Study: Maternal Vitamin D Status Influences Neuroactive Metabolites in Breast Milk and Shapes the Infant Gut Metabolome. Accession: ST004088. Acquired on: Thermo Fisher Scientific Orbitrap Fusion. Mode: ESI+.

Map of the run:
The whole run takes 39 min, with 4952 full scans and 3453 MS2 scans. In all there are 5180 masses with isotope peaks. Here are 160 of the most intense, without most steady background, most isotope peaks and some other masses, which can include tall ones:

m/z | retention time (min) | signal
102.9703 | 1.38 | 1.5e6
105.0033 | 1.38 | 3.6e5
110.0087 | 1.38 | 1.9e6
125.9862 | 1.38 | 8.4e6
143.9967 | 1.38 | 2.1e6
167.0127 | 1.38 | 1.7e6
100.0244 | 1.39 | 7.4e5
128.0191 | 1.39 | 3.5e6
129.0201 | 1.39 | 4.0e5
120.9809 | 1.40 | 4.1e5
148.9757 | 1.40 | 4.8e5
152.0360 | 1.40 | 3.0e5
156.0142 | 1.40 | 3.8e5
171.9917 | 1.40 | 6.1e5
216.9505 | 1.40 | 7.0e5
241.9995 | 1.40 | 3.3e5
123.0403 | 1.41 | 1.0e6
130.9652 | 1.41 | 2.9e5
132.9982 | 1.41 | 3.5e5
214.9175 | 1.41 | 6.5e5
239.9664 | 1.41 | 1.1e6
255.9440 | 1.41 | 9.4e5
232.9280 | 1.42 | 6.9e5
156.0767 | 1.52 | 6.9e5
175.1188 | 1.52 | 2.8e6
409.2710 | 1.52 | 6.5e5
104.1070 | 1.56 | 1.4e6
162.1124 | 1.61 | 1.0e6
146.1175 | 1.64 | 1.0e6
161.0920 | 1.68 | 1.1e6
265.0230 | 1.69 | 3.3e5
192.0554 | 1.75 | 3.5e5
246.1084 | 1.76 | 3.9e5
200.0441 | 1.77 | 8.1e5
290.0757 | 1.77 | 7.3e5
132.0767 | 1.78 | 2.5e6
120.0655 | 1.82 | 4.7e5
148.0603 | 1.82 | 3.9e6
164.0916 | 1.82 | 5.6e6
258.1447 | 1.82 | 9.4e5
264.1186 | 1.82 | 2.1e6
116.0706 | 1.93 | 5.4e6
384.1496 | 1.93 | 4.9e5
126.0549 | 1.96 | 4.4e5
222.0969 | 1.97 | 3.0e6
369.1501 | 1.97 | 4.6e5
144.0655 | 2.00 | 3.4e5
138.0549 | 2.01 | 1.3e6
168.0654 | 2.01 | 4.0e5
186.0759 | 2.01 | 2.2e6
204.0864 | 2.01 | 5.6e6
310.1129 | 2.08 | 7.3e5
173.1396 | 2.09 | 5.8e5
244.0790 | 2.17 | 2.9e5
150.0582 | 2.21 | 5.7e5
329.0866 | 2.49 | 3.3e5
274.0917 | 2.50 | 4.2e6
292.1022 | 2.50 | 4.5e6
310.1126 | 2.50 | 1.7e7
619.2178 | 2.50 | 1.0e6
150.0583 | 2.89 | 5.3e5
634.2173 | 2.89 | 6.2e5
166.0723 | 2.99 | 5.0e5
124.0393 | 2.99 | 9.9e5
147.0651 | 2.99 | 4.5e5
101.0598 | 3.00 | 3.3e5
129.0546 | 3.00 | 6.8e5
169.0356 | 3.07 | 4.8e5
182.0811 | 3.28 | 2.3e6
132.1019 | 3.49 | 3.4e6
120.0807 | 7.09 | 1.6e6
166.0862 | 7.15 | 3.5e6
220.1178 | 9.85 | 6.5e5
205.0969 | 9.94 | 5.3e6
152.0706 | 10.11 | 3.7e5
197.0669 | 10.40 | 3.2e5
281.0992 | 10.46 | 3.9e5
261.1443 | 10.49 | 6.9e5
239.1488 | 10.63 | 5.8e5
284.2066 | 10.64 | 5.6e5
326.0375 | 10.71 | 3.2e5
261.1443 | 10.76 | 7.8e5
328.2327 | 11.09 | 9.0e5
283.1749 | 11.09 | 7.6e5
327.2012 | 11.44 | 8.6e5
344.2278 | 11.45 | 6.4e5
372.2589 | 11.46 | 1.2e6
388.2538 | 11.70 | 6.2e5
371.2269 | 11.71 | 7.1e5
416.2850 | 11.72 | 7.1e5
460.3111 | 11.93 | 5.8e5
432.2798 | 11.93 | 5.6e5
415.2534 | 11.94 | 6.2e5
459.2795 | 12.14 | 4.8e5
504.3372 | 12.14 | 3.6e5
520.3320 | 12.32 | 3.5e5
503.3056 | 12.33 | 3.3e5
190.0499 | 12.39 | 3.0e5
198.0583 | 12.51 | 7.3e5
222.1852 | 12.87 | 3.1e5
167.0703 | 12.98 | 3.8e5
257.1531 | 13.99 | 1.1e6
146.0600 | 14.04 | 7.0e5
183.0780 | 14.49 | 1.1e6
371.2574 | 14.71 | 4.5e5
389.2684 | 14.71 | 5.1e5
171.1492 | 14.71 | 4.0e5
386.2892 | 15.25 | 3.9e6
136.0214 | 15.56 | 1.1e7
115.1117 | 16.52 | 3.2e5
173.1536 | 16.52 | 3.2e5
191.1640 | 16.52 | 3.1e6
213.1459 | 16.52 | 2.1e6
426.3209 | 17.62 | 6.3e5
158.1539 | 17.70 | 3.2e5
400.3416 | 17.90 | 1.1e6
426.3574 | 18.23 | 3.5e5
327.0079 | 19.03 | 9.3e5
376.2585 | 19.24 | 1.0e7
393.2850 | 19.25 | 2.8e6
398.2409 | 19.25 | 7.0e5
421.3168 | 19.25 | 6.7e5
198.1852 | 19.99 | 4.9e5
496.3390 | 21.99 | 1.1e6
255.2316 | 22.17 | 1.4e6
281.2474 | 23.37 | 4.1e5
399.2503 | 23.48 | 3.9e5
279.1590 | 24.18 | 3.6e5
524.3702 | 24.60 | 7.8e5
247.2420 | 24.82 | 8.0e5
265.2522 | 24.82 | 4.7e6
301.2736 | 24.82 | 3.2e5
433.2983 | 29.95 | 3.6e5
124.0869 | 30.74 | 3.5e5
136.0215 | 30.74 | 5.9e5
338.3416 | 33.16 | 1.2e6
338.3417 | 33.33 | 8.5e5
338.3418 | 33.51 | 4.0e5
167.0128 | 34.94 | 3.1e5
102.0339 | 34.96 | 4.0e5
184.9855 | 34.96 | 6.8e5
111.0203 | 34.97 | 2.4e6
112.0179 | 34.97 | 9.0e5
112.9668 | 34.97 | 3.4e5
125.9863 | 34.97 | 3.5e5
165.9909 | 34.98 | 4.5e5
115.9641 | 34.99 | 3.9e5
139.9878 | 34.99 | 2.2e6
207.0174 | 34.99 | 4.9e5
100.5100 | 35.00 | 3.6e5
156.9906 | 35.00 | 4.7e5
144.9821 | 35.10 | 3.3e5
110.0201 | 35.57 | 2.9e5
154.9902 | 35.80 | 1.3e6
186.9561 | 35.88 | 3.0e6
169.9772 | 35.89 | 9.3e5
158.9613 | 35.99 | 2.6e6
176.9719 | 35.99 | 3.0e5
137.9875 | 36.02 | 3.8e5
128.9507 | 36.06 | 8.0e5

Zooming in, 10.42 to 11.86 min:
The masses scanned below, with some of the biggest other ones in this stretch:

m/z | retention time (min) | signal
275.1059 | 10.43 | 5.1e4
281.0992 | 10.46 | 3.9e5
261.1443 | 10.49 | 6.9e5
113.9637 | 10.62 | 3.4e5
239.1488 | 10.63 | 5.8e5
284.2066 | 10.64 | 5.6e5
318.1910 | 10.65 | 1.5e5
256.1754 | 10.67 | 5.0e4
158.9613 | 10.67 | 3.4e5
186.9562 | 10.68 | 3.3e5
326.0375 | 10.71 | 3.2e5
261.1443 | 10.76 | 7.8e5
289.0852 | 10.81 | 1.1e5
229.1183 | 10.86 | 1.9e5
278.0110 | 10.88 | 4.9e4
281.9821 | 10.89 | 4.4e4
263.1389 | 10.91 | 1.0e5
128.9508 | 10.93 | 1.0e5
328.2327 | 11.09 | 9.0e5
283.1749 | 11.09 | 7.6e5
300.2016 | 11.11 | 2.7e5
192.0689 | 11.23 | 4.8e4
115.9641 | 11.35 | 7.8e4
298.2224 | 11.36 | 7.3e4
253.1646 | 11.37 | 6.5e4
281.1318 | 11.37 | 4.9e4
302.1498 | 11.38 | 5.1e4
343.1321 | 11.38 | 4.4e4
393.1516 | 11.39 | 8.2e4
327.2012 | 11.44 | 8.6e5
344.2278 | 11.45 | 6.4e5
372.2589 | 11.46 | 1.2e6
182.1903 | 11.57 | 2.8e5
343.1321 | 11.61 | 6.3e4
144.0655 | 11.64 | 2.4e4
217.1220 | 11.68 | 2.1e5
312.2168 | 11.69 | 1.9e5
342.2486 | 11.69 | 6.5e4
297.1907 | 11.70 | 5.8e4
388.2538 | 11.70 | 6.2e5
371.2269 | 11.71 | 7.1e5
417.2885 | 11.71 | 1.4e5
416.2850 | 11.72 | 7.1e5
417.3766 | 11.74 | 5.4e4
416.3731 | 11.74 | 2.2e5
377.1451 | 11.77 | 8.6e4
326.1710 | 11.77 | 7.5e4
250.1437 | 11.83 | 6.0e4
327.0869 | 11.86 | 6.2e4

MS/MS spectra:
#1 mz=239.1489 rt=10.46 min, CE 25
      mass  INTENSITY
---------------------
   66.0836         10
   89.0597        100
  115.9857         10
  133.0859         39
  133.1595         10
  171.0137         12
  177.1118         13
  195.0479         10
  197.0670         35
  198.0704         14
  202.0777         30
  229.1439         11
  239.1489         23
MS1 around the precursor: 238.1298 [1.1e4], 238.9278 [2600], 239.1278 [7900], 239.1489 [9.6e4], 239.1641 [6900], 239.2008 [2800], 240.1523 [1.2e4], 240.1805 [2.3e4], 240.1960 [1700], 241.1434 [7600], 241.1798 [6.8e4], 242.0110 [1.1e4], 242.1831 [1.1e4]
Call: Ion formula probably C10H23O6+. (p = 0.55).
Candidates for C10H22O6 [M+H]+, with the chance of each: pentaethylene glycol, OCCOCCOCCOCCOCCO: 0.44; something else: 0.56
Annotated peaks: 239.1489 = precursor; 177.1118 = C8H17O4+; 133.0859 = C6H13O3+; 89.0597 = C4H9O2+

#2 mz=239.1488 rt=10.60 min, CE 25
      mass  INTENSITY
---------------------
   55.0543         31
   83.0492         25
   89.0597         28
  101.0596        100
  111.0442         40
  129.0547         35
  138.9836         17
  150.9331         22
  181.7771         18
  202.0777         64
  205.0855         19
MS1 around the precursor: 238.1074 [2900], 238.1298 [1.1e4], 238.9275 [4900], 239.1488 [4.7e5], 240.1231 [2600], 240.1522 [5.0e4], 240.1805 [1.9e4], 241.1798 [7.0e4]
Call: Ion formula probably C10H23O6+. May be an in-source fragment. (p = 0.60).
Annotated peaks: 129.0547 = C6H9O3+; 111.0442 = C6H7O2+; 101.0596 = C5H9O2+; 89.0597 = C4H9O2+; 83.0492 = C5H7O+; 55.0543 = C4H7+

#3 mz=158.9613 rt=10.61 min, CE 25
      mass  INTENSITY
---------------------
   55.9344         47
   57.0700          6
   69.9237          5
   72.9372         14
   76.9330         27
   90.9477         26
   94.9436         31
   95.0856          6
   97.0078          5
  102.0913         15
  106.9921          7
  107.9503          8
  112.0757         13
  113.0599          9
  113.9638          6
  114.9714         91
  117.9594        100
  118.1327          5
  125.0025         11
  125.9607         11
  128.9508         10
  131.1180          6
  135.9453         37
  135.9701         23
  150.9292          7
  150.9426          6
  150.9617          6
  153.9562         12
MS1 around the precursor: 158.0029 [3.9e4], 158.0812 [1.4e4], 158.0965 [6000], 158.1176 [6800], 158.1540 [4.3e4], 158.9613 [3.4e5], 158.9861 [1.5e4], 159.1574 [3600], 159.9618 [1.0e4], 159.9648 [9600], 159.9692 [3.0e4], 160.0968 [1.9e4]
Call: Likely salt cluster ion. (p = 0.80)

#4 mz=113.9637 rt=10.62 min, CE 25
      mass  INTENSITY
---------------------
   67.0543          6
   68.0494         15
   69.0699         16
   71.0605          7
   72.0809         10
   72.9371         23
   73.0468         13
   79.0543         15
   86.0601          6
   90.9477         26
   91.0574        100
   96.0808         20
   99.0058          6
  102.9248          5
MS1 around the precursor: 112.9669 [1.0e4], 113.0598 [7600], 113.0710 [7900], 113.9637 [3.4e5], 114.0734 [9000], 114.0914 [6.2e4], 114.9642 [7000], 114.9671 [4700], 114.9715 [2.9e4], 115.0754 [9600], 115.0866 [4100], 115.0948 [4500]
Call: No formula scored well. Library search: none.

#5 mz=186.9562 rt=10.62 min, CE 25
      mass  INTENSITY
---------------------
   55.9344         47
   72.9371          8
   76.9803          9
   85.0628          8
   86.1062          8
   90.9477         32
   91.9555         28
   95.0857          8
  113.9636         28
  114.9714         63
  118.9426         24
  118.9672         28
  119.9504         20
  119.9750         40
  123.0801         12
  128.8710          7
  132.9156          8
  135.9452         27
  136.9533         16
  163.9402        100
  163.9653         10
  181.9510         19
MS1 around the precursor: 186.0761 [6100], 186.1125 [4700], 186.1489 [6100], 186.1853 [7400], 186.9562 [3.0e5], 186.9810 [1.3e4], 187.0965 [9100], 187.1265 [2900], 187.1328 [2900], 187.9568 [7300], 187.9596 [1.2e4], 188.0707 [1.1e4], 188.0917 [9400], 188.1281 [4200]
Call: Likely inorganic or metal-containing ion. (p = 0.80)

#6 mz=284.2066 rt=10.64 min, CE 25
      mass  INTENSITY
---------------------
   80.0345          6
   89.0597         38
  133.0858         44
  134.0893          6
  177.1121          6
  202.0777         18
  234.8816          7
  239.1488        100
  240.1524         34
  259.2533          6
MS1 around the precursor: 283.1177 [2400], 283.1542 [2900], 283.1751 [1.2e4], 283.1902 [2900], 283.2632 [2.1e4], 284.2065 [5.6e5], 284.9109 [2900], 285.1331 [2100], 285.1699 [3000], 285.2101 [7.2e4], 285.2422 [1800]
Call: Tentatively 3,6,9,12,15-Pentaoxaheptadecan-1-ol, CCOCCOCCOCCOCCOCCO (C12H26O6, [M+NH4]+). (p = 0.52).
Candidates for C12H26O6 [M+NH4]+, with the chance of each: 3,6,9,12,15-Pentaoxaheptadecan-1-ol, CCOCCOCCOCCOCCOCCO: 0.52; something else: 0.48
Annotated peaks: 239.1488 = C10H23O6+; 133.0858 = C6H13O3+; 89.0597 = C4H9O2+

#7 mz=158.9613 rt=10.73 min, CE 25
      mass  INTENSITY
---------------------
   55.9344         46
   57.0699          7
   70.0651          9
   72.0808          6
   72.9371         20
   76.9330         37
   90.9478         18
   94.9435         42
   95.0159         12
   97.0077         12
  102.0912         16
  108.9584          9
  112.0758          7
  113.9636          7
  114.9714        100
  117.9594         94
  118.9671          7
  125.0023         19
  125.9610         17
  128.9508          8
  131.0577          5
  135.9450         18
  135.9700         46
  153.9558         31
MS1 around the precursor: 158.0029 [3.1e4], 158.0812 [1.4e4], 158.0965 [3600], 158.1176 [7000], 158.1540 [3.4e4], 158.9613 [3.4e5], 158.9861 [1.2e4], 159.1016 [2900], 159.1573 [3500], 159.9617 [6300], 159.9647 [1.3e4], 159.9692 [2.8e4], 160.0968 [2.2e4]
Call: Likely salt cluster ion. (p = 0.80)

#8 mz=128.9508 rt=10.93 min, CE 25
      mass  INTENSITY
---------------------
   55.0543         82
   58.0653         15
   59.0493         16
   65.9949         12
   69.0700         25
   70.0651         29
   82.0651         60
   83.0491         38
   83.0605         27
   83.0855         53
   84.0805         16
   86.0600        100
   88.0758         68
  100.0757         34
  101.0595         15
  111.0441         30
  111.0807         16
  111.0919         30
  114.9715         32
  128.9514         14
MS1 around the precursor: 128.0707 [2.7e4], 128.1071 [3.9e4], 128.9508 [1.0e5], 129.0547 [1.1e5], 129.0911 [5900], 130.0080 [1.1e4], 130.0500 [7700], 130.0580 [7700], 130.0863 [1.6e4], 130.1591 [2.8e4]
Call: No formula scored well. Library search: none. The spectrum may be mixed.

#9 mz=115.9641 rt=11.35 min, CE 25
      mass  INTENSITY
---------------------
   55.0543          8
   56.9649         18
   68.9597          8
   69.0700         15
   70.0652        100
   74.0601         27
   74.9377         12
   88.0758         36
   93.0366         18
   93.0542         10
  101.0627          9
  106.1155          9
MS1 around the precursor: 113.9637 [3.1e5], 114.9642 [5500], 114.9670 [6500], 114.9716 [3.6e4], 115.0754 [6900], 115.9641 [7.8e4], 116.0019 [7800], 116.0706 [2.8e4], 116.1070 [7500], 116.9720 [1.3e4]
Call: No formula scored well. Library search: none.

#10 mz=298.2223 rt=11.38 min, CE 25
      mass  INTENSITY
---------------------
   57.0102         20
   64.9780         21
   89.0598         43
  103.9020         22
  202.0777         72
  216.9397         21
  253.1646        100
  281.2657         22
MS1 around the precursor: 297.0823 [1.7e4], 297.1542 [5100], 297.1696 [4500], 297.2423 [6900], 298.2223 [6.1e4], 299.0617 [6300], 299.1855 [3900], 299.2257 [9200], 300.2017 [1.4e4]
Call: Neutral losses: C2H7N to 253.1646. Fragments with one fitting formula: 89.0598 C4H9O2+. No formula scored well. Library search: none.

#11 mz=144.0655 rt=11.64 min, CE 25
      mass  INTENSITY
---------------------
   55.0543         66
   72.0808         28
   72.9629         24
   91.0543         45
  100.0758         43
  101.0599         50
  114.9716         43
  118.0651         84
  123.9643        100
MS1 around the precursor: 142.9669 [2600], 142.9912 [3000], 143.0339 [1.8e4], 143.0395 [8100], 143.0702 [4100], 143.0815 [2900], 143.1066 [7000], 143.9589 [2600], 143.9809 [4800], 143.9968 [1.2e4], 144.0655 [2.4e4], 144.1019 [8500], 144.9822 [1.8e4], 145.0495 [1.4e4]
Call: Neutral losses: HNCO to 101.0599, CO2 to 100.0758. Fragments with one fitting formula: 101.0599 C5H9O2+, 100.0758 C5H10NO+, 91.0543 C7H7+, 72.0808 C4H10N+, 55.0543 C4H7+. No formula scored well. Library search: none. The spectrum may be mixed.

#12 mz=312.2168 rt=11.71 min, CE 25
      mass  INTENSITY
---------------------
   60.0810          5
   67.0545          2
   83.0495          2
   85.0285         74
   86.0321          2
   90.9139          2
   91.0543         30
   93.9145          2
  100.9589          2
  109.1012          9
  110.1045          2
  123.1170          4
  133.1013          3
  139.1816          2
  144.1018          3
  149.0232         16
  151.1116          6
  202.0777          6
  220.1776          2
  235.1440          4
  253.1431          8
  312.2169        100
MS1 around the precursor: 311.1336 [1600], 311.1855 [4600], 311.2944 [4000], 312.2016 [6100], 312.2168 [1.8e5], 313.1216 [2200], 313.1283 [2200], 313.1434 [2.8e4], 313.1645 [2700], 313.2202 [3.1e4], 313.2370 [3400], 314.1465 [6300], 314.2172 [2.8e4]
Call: acylcarnitine; CAR 10:2; C17H29NO4; [M+H]+.
Annotated peaks: 312.2169 = precursor; 253.1431 = C14H21O4+; 151.1116 = C10H15O+; 149.0232 = C8H5O3+; 144.1018 = C7H14NO2+; 133.1013 = C10H13+; 123.1170 = C9H15+; 109.1012 = C8H13+; 91.0543 = C7H7+; 85.0285 = C4H5O2+; 60.0810 = C3H10N+

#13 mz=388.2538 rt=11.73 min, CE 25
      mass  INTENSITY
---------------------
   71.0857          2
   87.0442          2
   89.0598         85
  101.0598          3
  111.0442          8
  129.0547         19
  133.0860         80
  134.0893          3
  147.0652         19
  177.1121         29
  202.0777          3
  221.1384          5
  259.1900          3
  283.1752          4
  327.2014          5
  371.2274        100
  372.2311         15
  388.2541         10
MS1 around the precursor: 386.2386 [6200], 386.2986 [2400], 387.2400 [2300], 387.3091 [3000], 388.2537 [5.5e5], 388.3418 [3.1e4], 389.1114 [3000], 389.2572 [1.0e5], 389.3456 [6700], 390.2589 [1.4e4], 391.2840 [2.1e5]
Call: [M+NH4]+ of C16H34O9, probably Octaethylene glycol, OCCOCCOCCOCCOCCOCCOCCOCCO. (p = 0.90).
Candidates for C16H34O9 [M+NH4]+, with the chance of each: Octaethylene glycol, OCCOCCOCCOCCOCCOCCOCCOCCO: 0.90; something else: 0.10
Annotated peaks: 388.2541 = precursor; 371.2274 = C16H35O9+; 327.2014 = C14H31O8+; 283.1752 = C12H27O7+; 177.1121 = C8H17O4+; 147.0652 = C6H11O4+; 133.0860 = C6H13O3+; 129.0547 = C6H9O3+; 111.0442 = C6H7O2+; 89.0598 = C4H9O2+

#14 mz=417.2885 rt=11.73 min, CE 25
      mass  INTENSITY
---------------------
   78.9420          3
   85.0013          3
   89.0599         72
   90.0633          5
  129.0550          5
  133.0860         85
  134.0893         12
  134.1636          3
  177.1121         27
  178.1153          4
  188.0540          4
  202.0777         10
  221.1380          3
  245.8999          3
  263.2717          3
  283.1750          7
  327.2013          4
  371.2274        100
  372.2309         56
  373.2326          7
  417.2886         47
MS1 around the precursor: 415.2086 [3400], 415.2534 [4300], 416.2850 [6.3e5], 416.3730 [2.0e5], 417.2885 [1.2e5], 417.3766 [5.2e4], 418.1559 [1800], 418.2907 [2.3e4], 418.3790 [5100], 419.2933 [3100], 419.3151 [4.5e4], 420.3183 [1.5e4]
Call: C18H42NO9+; most likely C18H38O9 as [M+NH4]+. No structure assigned. What was isolated is the M+1 isotope of that ion. (p = 0.78)

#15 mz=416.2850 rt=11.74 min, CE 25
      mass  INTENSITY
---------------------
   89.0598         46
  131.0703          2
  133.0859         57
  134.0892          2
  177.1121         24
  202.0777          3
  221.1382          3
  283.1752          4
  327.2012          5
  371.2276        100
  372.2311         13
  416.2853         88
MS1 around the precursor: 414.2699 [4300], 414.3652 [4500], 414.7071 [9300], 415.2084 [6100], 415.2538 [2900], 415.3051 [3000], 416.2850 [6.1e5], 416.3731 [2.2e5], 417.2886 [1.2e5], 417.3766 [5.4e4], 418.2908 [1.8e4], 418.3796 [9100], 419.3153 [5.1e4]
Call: C18H42NO9+; most likely C18H38O9 as [M+NH4]+. No structure assigned. (p = 0.83). Class: Organooxygen compounds.
Candidates for C18H38O9 [M+NH4]+, with the chance of each: 3,6,9,12,15,18,21,24-octaoxahexacosan-1-ol, CCOCCOCCOCCOCCOCCOCCOCCOCCO: 0.41; something else: 0.59
Annotated peaks: 416.2853 = precursor; 371.2276 = C16H35O9+; 327.2012 = C14H31O8+; 283.1752 = C12H27O7+; 177.1121 = C8H17O4+; 133.0859 = C6H13O3+; 89.0598 = C4H9O2+

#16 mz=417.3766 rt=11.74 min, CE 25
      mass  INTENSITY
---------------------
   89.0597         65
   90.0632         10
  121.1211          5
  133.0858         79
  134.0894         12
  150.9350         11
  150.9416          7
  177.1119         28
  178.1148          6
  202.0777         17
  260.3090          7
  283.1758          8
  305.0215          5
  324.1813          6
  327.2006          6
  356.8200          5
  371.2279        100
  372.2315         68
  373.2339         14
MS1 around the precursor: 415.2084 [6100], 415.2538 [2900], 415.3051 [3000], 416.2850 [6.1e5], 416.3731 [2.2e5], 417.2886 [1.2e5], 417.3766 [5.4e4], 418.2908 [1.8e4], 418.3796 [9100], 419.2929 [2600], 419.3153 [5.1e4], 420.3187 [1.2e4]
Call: Ion formula probably C24H50NO4+. What was isolated is the M+1 isotope of that ion. The spectrum may be mixed.

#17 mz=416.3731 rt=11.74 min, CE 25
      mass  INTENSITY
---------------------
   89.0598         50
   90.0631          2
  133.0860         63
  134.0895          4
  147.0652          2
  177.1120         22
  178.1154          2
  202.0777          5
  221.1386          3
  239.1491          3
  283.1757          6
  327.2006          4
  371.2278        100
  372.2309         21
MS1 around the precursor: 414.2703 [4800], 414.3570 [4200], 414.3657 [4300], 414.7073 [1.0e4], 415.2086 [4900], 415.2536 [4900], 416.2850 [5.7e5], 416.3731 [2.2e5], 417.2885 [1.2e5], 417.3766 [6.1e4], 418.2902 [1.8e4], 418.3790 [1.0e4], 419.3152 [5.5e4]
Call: Ion formula probably C24H50NO4+. A better scan would help confirm this. (p = 0.87) The spectrum may be mixed.

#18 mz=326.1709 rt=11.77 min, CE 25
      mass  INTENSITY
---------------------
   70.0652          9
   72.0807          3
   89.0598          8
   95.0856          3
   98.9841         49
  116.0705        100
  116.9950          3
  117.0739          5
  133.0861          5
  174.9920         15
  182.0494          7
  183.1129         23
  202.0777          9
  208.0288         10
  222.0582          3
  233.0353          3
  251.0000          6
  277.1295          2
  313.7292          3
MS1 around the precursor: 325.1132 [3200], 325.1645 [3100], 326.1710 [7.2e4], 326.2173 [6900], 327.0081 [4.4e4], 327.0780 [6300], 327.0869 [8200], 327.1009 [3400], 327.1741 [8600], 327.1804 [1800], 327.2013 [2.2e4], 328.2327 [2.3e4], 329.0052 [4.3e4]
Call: C15H24N3O5+; most likely C15H23N3O5 as [M+H]+. No structure assigned. (p = 0.94).
Candidates, with the chance of each: CC(C)C(NC(=O)C1CCC(=O)N1)C(=O)N1CCCC1C(=O)O as [M+H]+ (in silico): 0.14; Glu-Val-Pro, CC(C)C(NC(=O)C(N)CCC(=O)O)C(=O)N1CCCC1C(=O)O as [M+H-H2O]+: 0.04; something else: 0.82
Annotated peaks: 183.1129 = C9H15N2O2+; 133.0861 = C6H13O3+; 116.0705 = C5H10NO2+; 89.0598 = C4H9O2+; 70.0652 = C4H8N+

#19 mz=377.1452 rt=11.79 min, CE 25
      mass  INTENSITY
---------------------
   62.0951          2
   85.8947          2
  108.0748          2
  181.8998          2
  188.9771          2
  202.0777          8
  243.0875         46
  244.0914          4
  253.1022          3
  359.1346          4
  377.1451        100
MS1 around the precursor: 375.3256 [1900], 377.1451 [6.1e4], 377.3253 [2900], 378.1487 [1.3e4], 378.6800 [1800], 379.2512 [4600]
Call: [M+H]+ of C17H20N4O6, probably Riboflavin, Cc1cc2nc3c(=O)[nH]c(=O)nc-3n(CC(O)C(O)C(O)CO)c2cc1C. (p = 0.86).
Candidates for C17H20N4O6 [M+H]+, with the chance of each: Riboflavin, Cc1cc2nc3c(=O)[nH]c(=O)nc-3n(CC(O)C(O)C(O)CO)c2cc1C: 0.86; something else: 0.14
Annotated peaks: 377.1451 = precursor; 359.1346 = C17H19N4O5+; 243.0875 = C12H11N4O2+

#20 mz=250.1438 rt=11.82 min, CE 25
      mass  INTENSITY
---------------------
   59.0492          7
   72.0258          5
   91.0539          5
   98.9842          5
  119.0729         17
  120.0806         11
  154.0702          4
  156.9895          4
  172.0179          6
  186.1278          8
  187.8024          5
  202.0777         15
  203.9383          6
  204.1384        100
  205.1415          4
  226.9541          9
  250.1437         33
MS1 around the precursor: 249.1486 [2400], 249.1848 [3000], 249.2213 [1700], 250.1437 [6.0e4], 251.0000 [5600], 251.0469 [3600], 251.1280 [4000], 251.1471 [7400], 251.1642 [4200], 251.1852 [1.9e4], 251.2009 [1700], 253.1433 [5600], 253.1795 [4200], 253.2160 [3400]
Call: Composition C14H20NO3+; not identified further. (p = 0.99). Class: Carboxylic acids and derivatives.
Annotated peaks: 250.1437 = precursor; 204.1384 = C13H18NO+; 186.1278 = C13H16N+; 120.0806 = C8H10N+; 119.0729 = C8H9N+•; 91.0539 = C7H7+; 59.0492 = C3H7O+

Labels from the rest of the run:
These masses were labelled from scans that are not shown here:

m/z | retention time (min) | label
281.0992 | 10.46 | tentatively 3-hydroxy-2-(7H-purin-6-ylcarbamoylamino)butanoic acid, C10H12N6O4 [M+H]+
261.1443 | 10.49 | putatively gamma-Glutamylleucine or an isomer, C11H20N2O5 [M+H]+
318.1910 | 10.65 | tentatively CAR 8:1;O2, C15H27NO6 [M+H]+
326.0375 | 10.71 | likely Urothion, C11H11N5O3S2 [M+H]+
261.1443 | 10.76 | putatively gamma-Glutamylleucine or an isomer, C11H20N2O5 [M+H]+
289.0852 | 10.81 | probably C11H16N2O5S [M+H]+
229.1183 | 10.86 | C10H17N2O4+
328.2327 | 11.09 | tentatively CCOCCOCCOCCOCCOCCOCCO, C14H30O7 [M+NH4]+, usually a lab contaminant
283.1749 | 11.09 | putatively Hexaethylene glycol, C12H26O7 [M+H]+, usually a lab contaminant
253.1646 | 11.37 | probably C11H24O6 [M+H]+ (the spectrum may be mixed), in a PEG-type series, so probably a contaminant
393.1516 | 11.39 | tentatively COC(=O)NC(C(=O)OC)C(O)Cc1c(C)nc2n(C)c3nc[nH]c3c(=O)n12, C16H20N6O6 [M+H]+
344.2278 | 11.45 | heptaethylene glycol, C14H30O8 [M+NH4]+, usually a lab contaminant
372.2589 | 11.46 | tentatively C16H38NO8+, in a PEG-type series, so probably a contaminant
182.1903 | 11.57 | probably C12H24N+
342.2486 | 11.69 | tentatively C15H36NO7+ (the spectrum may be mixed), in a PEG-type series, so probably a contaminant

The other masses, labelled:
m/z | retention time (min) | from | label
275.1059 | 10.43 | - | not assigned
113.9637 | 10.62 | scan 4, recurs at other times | not assigned (perhaps background, or a peak's tail)
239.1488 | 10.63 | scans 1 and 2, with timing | C10H23O6+, probably an in-source fragment of the molecule that gives 284.2066 (tentatively 3,6,9,12,15-Pentaoxaheptadecan-1-ol), usually a lab contaminant
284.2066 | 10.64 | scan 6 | tentatively 3,6,9,12,15-Pentaoxaheptadecan-1-ol, C12H26O6 [M+NH4]+, usually a lab contaminant
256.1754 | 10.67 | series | likely a PEG-type polymer or detergent, one of a series 44.026 Da apart in neutral mass
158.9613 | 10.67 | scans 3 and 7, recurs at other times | probably a salt cluster ion (perhaps background, or a peak's tail)
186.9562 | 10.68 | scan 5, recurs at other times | probably an inorganic or metal-containing ion (perhaps background, or a peak's tail)
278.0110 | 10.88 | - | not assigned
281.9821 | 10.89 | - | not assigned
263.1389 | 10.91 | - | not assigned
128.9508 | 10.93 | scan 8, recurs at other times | not assigned (perhaps background, or a peak's tail)
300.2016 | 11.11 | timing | probably [M+NH4]+ of the molecule that gives 283.1749 (putatively Hexaethylene glycol), usually a lab contaminant
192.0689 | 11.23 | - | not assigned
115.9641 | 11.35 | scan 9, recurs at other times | not assigned (perhaps background, or a peak's tail)
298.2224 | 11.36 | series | likely a PEG-type polymer or detergent, one of a series 44.026 Da apart in neutral mass
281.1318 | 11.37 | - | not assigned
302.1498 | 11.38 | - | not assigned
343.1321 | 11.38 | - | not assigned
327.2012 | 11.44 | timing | probably [M+H]+ of the molecule that gives 344.2278 (heptaethylene glycol), usually a lab contaminant
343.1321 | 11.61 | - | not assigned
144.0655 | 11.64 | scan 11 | not assigned
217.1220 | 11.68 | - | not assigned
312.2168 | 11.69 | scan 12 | CAR 10:2, C17H29NO4 [M+H]+
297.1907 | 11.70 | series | likely a PEG-type polymer or detergent, one of a series 44.026 Da apart in neutral mass
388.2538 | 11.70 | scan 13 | likely Octaethylene glycol, C16H34O9 [M+NH4]+, usually a lab contaminant
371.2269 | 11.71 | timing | probably [M+H]+ of the molecule that gives 388.2538 (likely Octaethylene glycol), usually a lab contaminant
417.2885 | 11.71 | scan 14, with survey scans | probably an isotope peak of 416.2850
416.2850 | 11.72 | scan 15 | probably C18H38O9 [M+NH4]+, in a PEG-type series, so probably a contaminant
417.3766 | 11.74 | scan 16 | perhaps an isotope peak of C24H50NO4+
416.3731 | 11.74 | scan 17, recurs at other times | tentatively C24H50NO4+ (the spectrum may be mixed) (perhaps background, or a peak's tail)
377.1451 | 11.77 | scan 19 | likely Riboflavin, C17H20N4O6 [M+H]+
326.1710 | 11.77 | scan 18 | probably C15H23N3O5 [M+H]+
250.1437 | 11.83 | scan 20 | C14H20NO3+
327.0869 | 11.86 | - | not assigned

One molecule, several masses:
- At 10.64 min, 2 masses probably come from one molecule, tentatively 3,6,9,12,15-Pentaoxaheptadecan-1-ol (C12H26O6), usually a lab contaminant: 284.2066 [M+NH4]+ and 239.1488 fragment.
- At 11.09 min, 2 masses probably come from one molecule, putatively Hexaethylene glycol (C12H26O7), usually a lab contaminant: 283.1749 [M+H]+ and 300.2016 [M+NH4]+.
- At 11.45 min, 2 masses probably come from one molecule, heptaethylene glycol (C14H30O8), usually a lab contaminant: 344.2278 [M+NH4]+ and 327.2012 [M+H]+.
- At 11.70 min, 2 masses probably come from one molecule, likely Octaethylene glycol (C16H34O9), usually a lab contaminant: 388.2538 [M+NH4]+ and 371.2269 [M+H]+.